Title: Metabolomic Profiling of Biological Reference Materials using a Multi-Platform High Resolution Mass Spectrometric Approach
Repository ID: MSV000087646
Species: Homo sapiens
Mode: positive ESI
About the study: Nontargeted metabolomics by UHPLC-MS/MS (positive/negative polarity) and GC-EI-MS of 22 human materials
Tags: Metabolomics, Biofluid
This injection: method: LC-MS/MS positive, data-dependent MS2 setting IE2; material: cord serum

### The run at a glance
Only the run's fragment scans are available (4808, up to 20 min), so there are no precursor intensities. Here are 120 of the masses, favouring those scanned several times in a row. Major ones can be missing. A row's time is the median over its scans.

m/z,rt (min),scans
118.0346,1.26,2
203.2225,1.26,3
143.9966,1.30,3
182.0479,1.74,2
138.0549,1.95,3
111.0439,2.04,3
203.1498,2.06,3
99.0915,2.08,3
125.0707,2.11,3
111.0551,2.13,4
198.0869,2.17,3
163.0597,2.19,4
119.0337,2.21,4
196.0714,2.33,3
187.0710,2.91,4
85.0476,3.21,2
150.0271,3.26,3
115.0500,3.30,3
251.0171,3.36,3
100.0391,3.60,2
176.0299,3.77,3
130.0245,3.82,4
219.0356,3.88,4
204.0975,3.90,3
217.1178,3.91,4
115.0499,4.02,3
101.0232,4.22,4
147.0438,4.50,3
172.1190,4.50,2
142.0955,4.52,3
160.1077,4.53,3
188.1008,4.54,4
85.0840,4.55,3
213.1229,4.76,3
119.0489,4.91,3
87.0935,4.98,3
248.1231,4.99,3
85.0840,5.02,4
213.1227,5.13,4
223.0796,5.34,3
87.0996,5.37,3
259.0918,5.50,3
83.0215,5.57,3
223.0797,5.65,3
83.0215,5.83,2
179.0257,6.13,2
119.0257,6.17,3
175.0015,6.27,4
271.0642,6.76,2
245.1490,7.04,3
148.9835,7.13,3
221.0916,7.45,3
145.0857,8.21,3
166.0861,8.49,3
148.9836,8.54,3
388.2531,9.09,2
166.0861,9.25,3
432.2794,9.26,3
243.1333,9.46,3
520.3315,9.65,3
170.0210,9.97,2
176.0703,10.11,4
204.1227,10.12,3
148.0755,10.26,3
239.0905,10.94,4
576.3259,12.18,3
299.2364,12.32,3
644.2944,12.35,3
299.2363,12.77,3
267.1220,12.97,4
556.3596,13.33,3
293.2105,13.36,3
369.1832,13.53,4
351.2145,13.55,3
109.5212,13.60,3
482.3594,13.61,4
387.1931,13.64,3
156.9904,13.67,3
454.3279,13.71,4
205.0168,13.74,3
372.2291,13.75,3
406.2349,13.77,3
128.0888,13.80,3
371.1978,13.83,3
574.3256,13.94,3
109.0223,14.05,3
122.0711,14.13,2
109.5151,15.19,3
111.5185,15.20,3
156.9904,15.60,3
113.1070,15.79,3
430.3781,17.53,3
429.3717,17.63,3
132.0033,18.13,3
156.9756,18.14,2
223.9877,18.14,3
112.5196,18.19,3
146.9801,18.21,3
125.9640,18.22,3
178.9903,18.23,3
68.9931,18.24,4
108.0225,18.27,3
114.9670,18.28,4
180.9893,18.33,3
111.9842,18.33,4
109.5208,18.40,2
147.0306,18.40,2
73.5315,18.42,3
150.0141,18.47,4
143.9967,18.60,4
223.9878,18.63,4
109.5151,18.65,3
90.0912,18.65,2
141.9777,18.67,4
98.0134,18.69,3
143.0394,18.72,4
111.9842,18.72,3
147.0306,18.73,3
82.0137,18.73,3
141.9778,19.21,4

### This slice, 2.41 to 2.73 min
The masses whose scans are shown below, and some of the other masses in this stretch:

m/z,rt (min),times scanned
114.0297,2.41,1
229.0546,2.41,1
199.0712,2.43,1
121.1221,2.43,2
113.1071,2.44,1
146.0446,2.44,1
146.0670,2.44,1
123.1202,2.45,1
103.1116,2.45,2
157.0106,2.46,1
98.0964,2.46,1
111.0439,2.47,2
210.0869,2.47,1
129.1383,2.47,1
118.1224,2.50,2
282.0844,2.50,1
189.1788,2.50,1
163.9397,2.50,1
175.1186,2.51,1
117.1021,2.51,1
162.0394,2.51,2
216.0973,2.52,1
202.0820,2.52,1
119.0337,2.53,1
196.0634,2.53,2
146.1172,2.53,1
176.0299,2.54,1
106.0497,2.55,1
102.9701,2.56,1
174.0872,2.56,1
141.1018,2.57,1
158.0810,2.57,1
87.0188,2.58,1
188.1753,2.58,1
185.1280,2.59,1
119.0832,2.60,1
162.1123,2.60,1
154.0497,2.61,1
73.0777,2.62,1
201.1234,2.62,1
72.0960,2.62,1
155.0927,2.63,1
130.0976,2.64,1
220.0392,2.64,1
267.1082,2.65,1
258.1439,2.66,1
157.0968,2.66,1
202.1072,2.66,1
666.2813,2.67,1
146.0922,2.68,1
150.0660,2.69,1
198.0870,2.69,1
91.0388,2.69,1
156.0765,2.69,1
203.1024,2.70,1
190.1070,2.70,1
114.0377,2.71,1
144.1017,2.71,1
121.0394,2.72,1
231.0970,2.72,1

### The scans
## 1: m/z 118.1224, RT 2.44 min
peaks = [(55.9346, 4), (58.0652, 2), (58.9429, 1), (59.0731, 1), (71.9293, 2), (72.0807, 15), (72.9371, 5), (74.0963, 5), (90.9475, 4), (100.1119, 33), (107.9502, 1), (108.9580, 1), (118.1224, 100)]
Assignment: Likely N,N-Diethylethanolamine, CCN(CC)CCO (C6H15NO, [M+H]+). Estimated probability 0.71.
Assigned peaks: 58.0652: C3H8N+; 72.0807: C4H10N+; 74.0963: C4H12N+; 100.1119: C6H14N+; 118.1224: C6H16NO+ precursor
Candidates for C6H15NO [M+H]+, with the chance of each: N,N-Diethylethanolamine, CCN(CC)CCO, p=71%; not listed, p=29%

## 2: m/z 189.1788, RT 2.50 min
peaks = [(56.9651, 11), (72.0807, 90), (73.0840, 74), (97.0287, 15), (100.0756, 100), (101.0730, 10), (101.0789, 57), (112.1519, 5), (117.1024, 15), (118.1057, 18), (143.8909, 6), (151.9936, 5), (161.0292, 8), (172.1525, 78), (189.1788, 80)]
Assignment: The ion is C9H22N3O+. The selected precursor is its M+1 isotope peak.

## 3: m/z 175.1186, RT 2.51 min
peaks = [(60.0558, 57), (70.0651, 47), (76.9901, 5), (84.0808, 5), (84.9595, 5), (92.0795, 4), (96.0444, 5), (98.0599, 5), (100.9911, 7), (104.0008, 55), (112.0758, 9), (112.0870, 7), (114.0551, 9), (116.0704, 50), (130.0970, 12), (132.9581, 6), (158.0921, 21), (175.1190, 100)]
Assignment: Tentatively Arginine, NC(N)=NCCCC(N)C(=O)O or a related isomer (C6H14N4O2, [M+H]+). Estimated probability 0.60. Class: Carboxylic acids and derivatives.
Assigned peaks: 70.0651: C4H8N+; 84.0808: C5H10N+; 96.0444: C5H6NO+; 98.0599: C5H8NO+; 112.0870: C5H10N3+; 114.0551: C5H8NO2+; 116.0704: C5H10NO2+; 130.0970: C5H12N3O+; 158.0921: C6H12N3O2+; 175.1190: C6H15N4O2+ precursor
Candidates for C6H14N4O2 [M+H]+, with the chance of each: Arginine, NC(N)=NCCCC(N)C(=O)O, p=39%; not listed, p=61%

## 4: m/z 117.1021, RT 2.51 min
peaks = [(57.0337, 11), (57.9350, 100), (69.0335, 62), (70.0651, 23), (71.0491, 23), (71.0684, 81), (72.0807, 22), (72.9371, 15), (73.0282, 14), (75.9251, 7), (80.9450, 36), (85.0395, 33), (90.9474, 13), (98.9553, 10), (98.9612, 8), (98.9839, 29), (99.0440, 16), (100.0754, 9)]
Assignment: Ion C5H13N2O+, likely [M+H]+ of C5H12N2O; structure open.

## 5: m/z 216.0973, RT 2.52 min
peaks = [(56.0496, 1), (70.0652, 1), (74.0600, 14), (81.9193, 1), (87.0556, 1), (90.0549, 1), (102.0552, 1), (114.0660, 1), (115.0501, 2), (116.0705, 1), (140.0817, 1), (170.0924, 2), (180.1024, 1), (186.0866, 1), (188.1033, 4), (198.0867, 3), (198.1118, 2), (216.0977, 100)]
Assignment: Tentative composition C8H14N3O4+. Estimated probability 0.90.
Assigned peaks: 56.0496: C3H6N+; 70.0652: C4H8N+; 74.0600: C3H8NO+; 87.0556: C3H7N2O+; 90.0549: C3H8NO2+; 102.0552: C4H8NO2+; 114.0660: C4H8N3O+; 115.0501: C4H7N2O2+; 116.0705: C5H10NO2+; 140.0817: C6H10N3O+; 170.0924: C7H12N3O2+; 186.0866: C7H12N3O3+; 188.1033: C7H14N3O3+; 198.0867: C8H12N3O3+; 216.0977: C8H14N3O4+ precursor

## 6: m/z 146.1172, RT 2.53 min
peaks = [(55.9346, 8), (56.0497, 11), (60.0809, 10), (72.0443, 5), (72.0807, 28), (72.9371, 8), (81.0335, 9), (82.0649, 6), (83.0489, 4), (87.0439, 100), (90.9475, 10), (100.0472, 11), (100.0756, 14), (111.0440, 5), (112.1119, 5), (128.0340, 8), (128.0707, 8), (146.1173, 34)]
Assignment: The ion is C7H16NO2+. Estimated probability 1.00.
Assigned peaks: 56.0497: C3H6N+; 60.0809: C3H10N+; 72.0443: C3H6NO+; 72.0807: C4H10N+; 82.0649: C5H8N+; 83.0489: C5H7O+; 87.0439: C4H7O2+; 100.0756: C5H10NO+; 146.1173: C7H16NO2+ precursor

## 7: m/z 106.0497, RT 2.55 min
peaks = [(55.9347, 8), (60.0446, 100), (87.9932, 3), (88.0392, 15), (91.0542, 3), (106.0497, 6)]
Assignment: Likely SERINE, NC(CO)C(=O)O (C3H7NO3, [M+H]+). Estimated probability 0.81. Class: Carboxylic acids and derivatives.
Assigned peaks: 60.0446: C2H6NO+; 88.0392: C3H6NO2+; 106.0497: C3H8NO3+ precursor
Candidates for C3H7NO3 [M+H]+, with the chance of each: SERINE, NC(CO)C(=O)O, p=81%; not listed, p=19%

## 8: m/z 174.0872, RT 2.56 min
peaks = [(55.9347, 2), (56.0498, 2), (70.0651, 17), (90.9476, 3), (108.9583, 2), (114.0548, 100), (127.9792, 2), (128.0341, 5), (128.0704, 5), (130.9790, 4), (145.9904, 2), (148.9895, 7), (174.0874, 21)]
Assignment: The ion is C6H12N3O3+. Estimated probability 0.99.
Assigned peaks: 70.0651: C4H8N+; 114.0548: C5H8NO2+; 128.0341: C5H6NO3+; 174.0874: C6H12N3O3+ precursor
Candidates for C6H11N3O3 [M+H]+, with the chance of each: 2-oxoarginine, N=C(N)NCCCC(=O)C(=O)O, p=23%; not listed, p=77%

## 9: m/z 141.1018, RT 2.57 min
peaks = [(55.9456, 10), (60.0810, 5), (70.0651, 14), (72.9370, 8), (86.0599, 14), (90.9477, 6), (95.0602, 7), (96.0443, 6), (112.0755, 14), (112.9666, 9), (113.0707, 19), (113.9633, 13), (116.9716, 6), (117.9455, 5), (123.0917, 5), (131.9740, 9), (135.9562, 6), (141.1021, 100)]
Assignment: The ion is C7H13N2O+. Estimated probability 0.99.
Assigned peaks: 60.0810: C3H10N+; 70.0651: C4H8N+; 86.0599: C4H8NO+; 95.0602: C5H7N2+; 96.0443: C5H6NO+; 112.0755: C6H10NO+; 113.0707: C5H9N2O+; 123.0917: C7H11N2+; 141.1021: C7H13N2O+ precursor

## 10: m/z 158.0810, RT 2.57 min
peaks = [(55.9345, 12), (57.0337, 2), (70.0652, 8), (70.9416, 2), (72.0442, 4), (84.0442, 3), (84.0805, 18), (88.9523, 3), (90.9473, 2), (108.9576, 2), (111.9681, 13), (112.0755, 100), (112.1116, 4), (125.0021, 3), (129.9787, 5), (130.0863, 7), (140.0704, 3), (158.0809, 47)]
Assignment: The ion is C7H12NO3+. Estimated probability 1.00.
Assigned peaks: 70.0652: C4H8N+; 84.0805: C5H10N+; 112.0755: C6H10NO+; 130.0863: C6H12NO2+; 158.0809: C7H12NO3+ precursor

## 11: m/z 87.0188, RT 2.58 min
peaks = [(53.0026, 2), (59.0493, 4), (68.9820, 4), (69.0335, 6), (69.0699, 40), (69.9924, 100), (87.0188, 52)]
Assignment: Ion C2H3N2O2+, likely [M+H]+ of C2H2N2O2; structure open. Estimated probability 0.92.
Assigned peaks: 69.9924: C2NO2+; 87.0188: C2H3N2O2+ precursor

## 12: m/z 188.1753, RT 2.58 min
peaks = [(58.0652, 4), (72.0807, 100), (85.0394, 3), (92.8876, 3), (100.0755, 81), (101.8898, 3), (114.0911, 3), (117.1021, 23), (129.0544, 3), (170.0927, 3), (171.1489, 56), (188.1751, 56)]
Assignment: Likely N8-Acetylspermidine, CC(=O)NCCCCNCCCN or a close isomer (C9H21N3O, [M+H]+). Estimated probability 0.72.
Assigned peaks: 72.0807: C4H10N+; 100.0755: C5H10NO+; 117.1021: C5H13N2O+; 171.1489: C9H19N2O+; 188.1751: C9H22N3O+ precursor

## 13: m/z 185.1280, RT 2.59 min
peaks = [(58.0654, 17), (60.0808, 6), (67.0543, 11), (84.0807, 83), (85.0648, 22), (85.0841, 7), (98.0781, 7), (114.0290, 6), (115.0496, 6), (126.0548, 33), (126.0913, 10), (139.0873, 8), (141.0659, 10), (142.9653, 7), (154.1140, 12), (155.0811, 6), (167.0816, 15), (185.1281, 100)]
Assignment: Ion C9H17N2O2+, likely [M+H]+ of C9H16N2O2; structure open. Estimated probability 0.92.
Assigned peaks: 58.0654: C3H8N+; 60.0808: C3H10N+; 67.0543: C5H7+; 84.0807: C5H10N+; 85.0648: C5H9O+; 115.0496: C4H7N2O2+; 126.0548: C6H8NO2+; 126.0913: C7H12NO+; 139.0873: C7H11N2O+; 141.0659: C6H9N2O2+; 155.0811: C7H11N2O2+; 185.1281: C9H17N2O2+ precursor

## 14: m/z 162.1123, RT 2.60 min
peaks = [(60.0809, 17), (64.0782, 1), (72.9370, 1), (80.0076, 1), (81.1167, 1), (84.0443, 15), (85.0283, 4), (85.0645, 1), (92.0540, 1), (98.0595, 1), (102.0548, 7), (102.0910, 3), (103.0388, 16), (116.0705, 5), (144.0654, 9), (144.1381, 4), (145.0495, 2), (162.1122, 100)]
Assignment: The ion is C7H16NO3+. Estimated probability 1.00.
Assigned peaks: 60.0809: C3H10N+; 84.0443: C4H6NO+; 85.0283: C4H5O2+; 85.0645: C5H9O+; 98.0595: C5H8NO+; 102.0548: C4H8NO2+; 102.0910: C5H12NO+; 103.0388: C4H7O3+; 116.0705: C5H10NO2+; 162.1122: C7H16NO3+ precursor

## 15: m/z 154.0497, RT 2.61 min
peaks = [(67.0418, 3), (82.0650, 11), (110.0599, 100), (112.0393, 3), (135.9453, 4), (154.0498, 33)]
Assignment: The ion is C7H8NO3+. Estimated probability 1.00.
Assigned peaks: 82.0650: C5H8N+; 110.0599: C6H8NO+; 154.0498: C7H8NO3+ precursor

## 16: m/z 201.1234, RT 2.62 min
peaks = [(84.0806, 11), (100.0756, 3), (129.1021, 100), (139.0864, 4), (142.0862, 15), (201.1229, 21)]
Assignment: The ion is C9H17N2O3+. Estimated probability 0.99.
Assigned peaks: 84.0806: C5H10N+; 129.1021: C6H13N2O+; 142.0862: C7H12NO2+; 201.1229: C9H17N2O3+ precursor

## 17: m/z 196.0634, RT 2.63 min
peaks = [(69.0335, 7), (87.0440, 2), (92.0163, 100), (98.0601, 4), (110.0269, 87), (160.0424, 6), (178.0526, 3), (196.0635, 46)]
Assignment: Ion C6H14NO4S+, likely [M+H]+ of C6H13NO4S; structure open. Estimated probability 0.92.
Assigned peaks: 69.0335: C4H5O+; 92.0163: C2H6NOS+; 110.0269: C2H8NO2S+; 160.0424: C6H10NO2S+; 196.0635: C6H14NO4S+ precursor
Candidates for C6H13NO4S [M+H]+, with the chance of each: CC(CC(=O)O)S(=O)(=O)CCN (in silico), p=14%; not listed, p=86%

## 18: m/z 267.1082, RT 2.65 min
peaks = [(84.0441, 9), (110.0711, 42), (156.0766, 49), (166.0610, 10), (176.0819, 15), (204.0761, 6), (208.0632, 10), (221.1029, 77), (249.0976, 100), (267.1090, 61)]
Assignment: The ion is C11H15N4O4+. Estimated probability 1.00.
Assigned peaks: 84.0441: C4H6NO+; 110.0711: C5H8N3+; 156.0766: C6H10N3O2+; 166.0610: C7H8N3O2+; 176.0819: C9H10N3O+; 204.0761: C10H10N3O2+; 221.1029: C10H13N4O2+; 249.0976: C11H13N4O3+; 267.1090: C11H15N4O4+ precursor
Candidates, with the chance of each: O=C1CCC(C(=O)NC(Cc2cnc[nH]2)C(=O)O)N1 as [M+H]+, p=6%; Glutamylhistidine, NC(CCC(=O)O)C(=O)NC(Cc1c[nH]cn1)C(=O)O as [M+H-H2O]+, p=6%; not listed, p=88%

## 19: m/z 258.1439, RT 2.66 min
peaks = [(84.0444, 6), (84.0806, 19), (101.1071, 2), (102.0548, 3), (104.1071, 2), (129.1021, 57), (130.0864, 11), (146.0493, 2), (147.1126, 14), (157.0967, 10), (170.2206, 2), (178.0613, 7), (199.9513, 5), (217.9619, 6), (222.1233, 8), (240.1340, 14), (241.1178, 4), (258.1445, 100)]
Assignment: The ion is C11H20N3O4+. Estimated probability 1.00.
Assigned peaks: 84.0444: C4H6NO+; 84.0806: C5H10N+; 102.0548: C4H8NO2+; 129.1021: C6H13N2O+; 130.0864: C6H12NO2+; 147.1126: C6H15N2O2+; 157.0967: C7H13N2O2+; 178.0613: C8H8N3O2+; 222.1233: C11H16N3O2+; 240.1340: C11H18N3O3+; 241.1178: C11H17N2O4+; 258.1445: C11H20N3O4+ precursor

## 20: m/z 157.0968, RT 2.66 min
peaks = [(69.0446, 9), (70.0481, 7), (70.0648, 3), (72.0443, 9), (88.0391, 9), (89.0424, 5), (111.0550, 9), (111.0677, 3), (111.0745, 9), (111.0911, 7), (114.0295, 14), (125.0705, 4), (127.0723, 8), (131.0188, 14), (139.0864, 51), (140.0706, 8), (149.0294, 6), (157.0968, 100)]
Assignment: The ion is C7H13N2O2+. Estimated probability 0.97.
Assigned peaks: 69.0446: C3H5N2+; 70.0648: C4H8N+; 72.0443: C3H6NO+; 88.0391: C3H6NO2+; 111.0550: C5H7N2O+; 111.0911: C6H11N2+; 125.0705: C6H9N2O+; 139.0864: C7H11N2O+; 140.0706: C7H10NO2+; 157.0968: C7H13N2O2+ precursor

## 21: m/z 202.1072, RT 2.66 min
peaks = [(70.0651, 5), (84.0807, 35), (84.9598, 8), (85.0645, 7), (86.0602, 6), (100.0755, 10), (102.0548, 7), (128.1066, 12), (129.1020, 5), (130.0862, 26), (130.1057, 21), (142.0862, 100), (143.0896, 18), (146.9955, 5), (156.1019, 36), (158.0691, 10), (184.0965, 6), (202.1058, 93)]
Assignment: Ion C9H16NO4+, likely [M+H]+ of C9H15NO4; structure open. Estimated probability 0.94.
Assigned peaks: 70.0651: C4H8N+; 84.0807: C5H10N+; 85.0645: C5H9O+; 86.0602: C4H8NO+; 100.0755: C5H10NO+; 102.0548: C4H8NO2+; 128.1066: C7H14NO+; 130.0862: C6H12NO2+; 142.0862: C7H12NO2+; 156.1019: C8H14NO2+; 184.0965: C9H14NO3+; 202.1058: C9H16NO4+ precursor

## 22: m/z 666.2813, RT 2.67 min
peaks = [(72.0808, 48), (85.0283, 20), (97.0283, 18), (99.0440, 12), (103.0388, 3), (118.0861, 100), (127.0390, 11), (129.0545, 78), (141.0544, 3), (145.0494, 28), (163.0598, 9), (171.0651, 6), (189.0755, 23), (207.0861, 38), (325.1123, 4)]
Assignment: Tentative composition C25H48NO19+. Estimated probability 0.56.
Assigned peaks: 85.0283: C4H5O2+; 97.0283: C5H5O2+; 99.0440: C5H7O2+; 127.0390: C6H7O3+; 129.0545: C6H9O3+; 145.0494: C6H9O4+; 163.0598: C6H11O5+; 171.0651: C8H11O4+; 189.0755: C8H13O5+; 207.0861: C8H15O6+

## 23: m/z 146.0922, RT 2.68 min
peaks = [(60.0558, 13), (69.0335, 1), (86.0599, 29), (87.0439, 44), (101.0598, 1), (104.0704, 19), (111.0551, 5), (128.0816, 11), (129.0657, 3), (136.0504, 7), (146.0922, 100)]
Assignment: C5H11N3O2, seen as [M+H]+. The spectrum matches 4-guanidinobutanoic acid, OC(=O)CCCN=C(N)N (MSI level 2).
Assigned peaks: 69.0335: C4H5O+; 86.0599: C4H8NO+; 87.0439: C4H7O2+ (piece *CCCC(=O)O); 104.0704: C4H10NO2+; 111.0551: C5H7N2O+; 128.0816: C5H10N3O+; 129.0657: C5H9N2O2+; 146.0922: C5H12N3O2+ precursor

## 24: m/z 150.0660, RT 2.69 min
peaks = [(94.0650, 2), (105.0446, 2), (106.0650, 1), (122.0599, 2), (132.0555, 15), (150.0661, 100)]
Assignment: Ion C7H8N3O+, likely [M+H]+ of C7H7N3O; structure open. Estimated probability 0.94.
Assigned peaks: 94.0650: C6H8N+; 105.0446: C6H5N2+; 132.0555: C7H6N3+; 150.0661: C7H8N3O+ precursor
Candidates for C7H7N3O [M+H]+, with the chance of each: 3H-imidazo[4,5-c]pyridin-7-ylmethanol, OCc1cncc2[nH]cnc12, p=9%; 1H-imidazo[4,5-b]pyridin-2-ylmethanol, OCc1nc2ncccc2[nH]1, p=5%; not listed, p=86%

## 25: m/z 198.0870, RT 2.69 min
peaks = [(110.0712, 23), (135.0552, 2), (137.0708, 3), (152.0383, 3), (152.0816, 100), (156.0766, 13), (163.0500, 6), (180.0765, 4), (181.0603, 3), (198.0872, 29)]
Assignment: Likely N-Acetylhistidine, CC(=O)NC(Cc1cnc[nH]1)C(=O)O (C8H11N3O3, [M+H]+). Estimated probability 0.90.
Assigned peaks: 110.0712: C5H8N3+ histidine immonium; 152.0816: C7H10N3O+; 156.0766: C6H10N3O2+; 163.0500: C8H7N2O2+; 198.0872: C8H12N3O3+ precursor
Candidates for C8H11N3O3 [M+H]+, with the chance of each: N-Acetylhistidine, CC(=O)NC(Cc1cnc[nH]1)C(=O)O, p=90%; not listed, p=10%

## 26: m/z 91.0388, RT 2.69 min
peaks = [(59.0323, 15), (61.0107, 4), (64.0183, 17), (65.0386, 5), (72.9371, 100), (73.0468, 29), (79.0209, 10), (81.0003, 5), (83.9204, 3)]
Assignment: The ion is C3H7O3+. This scan alone may not settle the call. Some main peaks are unassigned, so the spectrum may be mixed.

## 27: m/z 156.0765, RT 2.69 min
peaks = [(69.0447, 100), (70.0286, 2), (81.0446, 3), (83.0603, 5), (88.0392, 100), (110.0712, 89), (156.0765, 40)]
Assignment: [M+H]+ of 3-(1-Pyrazolyl)-alanine (C6H9N3O2); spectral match. NC(Cn1cccn1)C(=O)O.
Assigned peaks: 69.0447: C3H5N2+; 70.0286: C3H4NO+; 81.0446: C4H5N2+ (piece *Cn1cccn1); 83.0603: C4H7N2+ (piece *Cn1cccn1); 88.0392: C3H6NO2+; 110.0712: C5H8N3+; 156.0765: C6H10N3O2+ precursor

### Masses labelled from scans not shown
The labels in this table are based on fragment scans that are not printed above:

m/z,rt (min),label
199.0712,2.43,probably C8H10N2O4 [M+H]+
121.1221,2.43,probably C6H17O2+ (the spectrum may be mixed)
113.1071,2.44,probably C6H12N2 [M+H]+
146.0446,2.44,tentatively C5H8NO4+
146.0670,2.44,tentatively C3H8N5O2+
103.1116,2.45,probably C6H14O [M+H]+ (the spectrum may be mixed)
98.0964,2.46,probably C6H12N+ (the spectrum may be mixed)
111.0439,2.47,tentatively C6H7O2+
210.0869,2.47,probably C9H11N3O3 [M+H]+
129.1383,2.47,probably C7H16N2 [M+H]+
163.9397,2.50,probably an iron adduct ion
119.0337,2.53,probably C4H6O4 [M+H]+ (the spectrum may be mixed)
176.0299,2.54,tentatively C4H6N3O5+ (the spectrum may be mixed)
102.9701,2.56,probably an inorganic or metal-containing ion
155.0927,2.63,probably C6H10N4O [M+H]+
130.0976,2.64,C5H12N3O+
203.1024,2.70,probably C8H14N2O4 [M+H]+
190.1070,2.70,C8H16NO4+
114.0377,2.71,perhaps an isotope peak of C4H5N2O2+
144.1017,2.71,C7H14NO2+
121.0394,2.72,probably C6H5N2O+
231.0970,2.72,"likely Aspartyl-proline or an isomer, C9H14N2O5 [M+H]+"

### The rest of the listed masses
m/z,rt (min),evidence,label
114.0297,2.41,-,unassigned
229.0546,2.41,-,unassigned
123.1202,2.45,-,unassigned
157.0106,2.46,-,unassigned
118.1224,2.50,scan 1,"likely N,N-Diethylethanolamine, C6H15NO [M+H]+, usually a lab contaminant"
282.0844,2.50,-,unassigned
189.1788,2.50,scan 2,perhaps an isotope peak of C9H22N3O+
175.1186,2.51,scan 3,"tentatively Arginine or an isomer, C6H14N4O2 [M+H]+"
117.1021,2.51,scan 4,probably C5H12N2O [M+H]+
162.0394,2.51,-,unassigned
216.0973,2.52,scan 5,tentatively C8H14N3O4+
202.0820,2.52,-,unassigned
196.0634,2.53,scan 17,probably C6H13NO4S [M+H]+
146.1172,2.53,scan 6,C7H16NO2+
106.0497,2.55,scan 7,"likely SERINE, C3H7NO3 [M+H]+"
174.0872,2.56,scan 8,C6H12N3O3+
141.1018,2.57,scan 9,C7H13N2O+
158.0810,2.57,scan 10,C7H12NO3+
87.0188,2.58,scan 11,probably C2H2N2O2 [M+H]+
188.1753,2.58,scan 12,"likely N8-Acetylspermidine or an isomer, C9H21N3O [M+H]+"
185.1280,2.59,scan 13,probably C9H16N2O2 [M+H]+
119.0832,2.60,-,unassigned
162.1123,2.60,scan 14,C7H16NO3+
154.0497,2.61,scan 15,C7H8NO3+
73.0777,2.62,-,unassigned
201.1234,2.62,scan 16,C9H17N2O3+
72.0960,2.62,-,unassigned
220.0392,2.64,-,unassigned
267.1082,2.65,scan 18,C11H15N4O4+
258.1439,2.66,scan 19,C11H20N3O4+
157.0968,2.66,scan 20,C7H13N2O2+
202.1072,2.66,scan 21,probably C9H15NO4 [M+H]+
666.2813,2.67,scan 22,tentatively C25H48NO19+
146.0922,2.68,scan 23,"putatively 4-guanidinobutanoic acid, C5H11N3O2 [M+H]+"
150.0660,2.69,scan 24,probably C7H7N3O [M+H]+
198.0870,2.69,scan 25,"likely N-Acetylhistidine, C8H11N3O3 [M+H]+"
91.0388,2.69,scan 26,probably C3H7O3+ (the spectrum may be mixed)
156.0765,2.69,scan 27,"putatively 3-(1-Pyrazolyl)-alanine, C6H9N3O2 [M+H]+"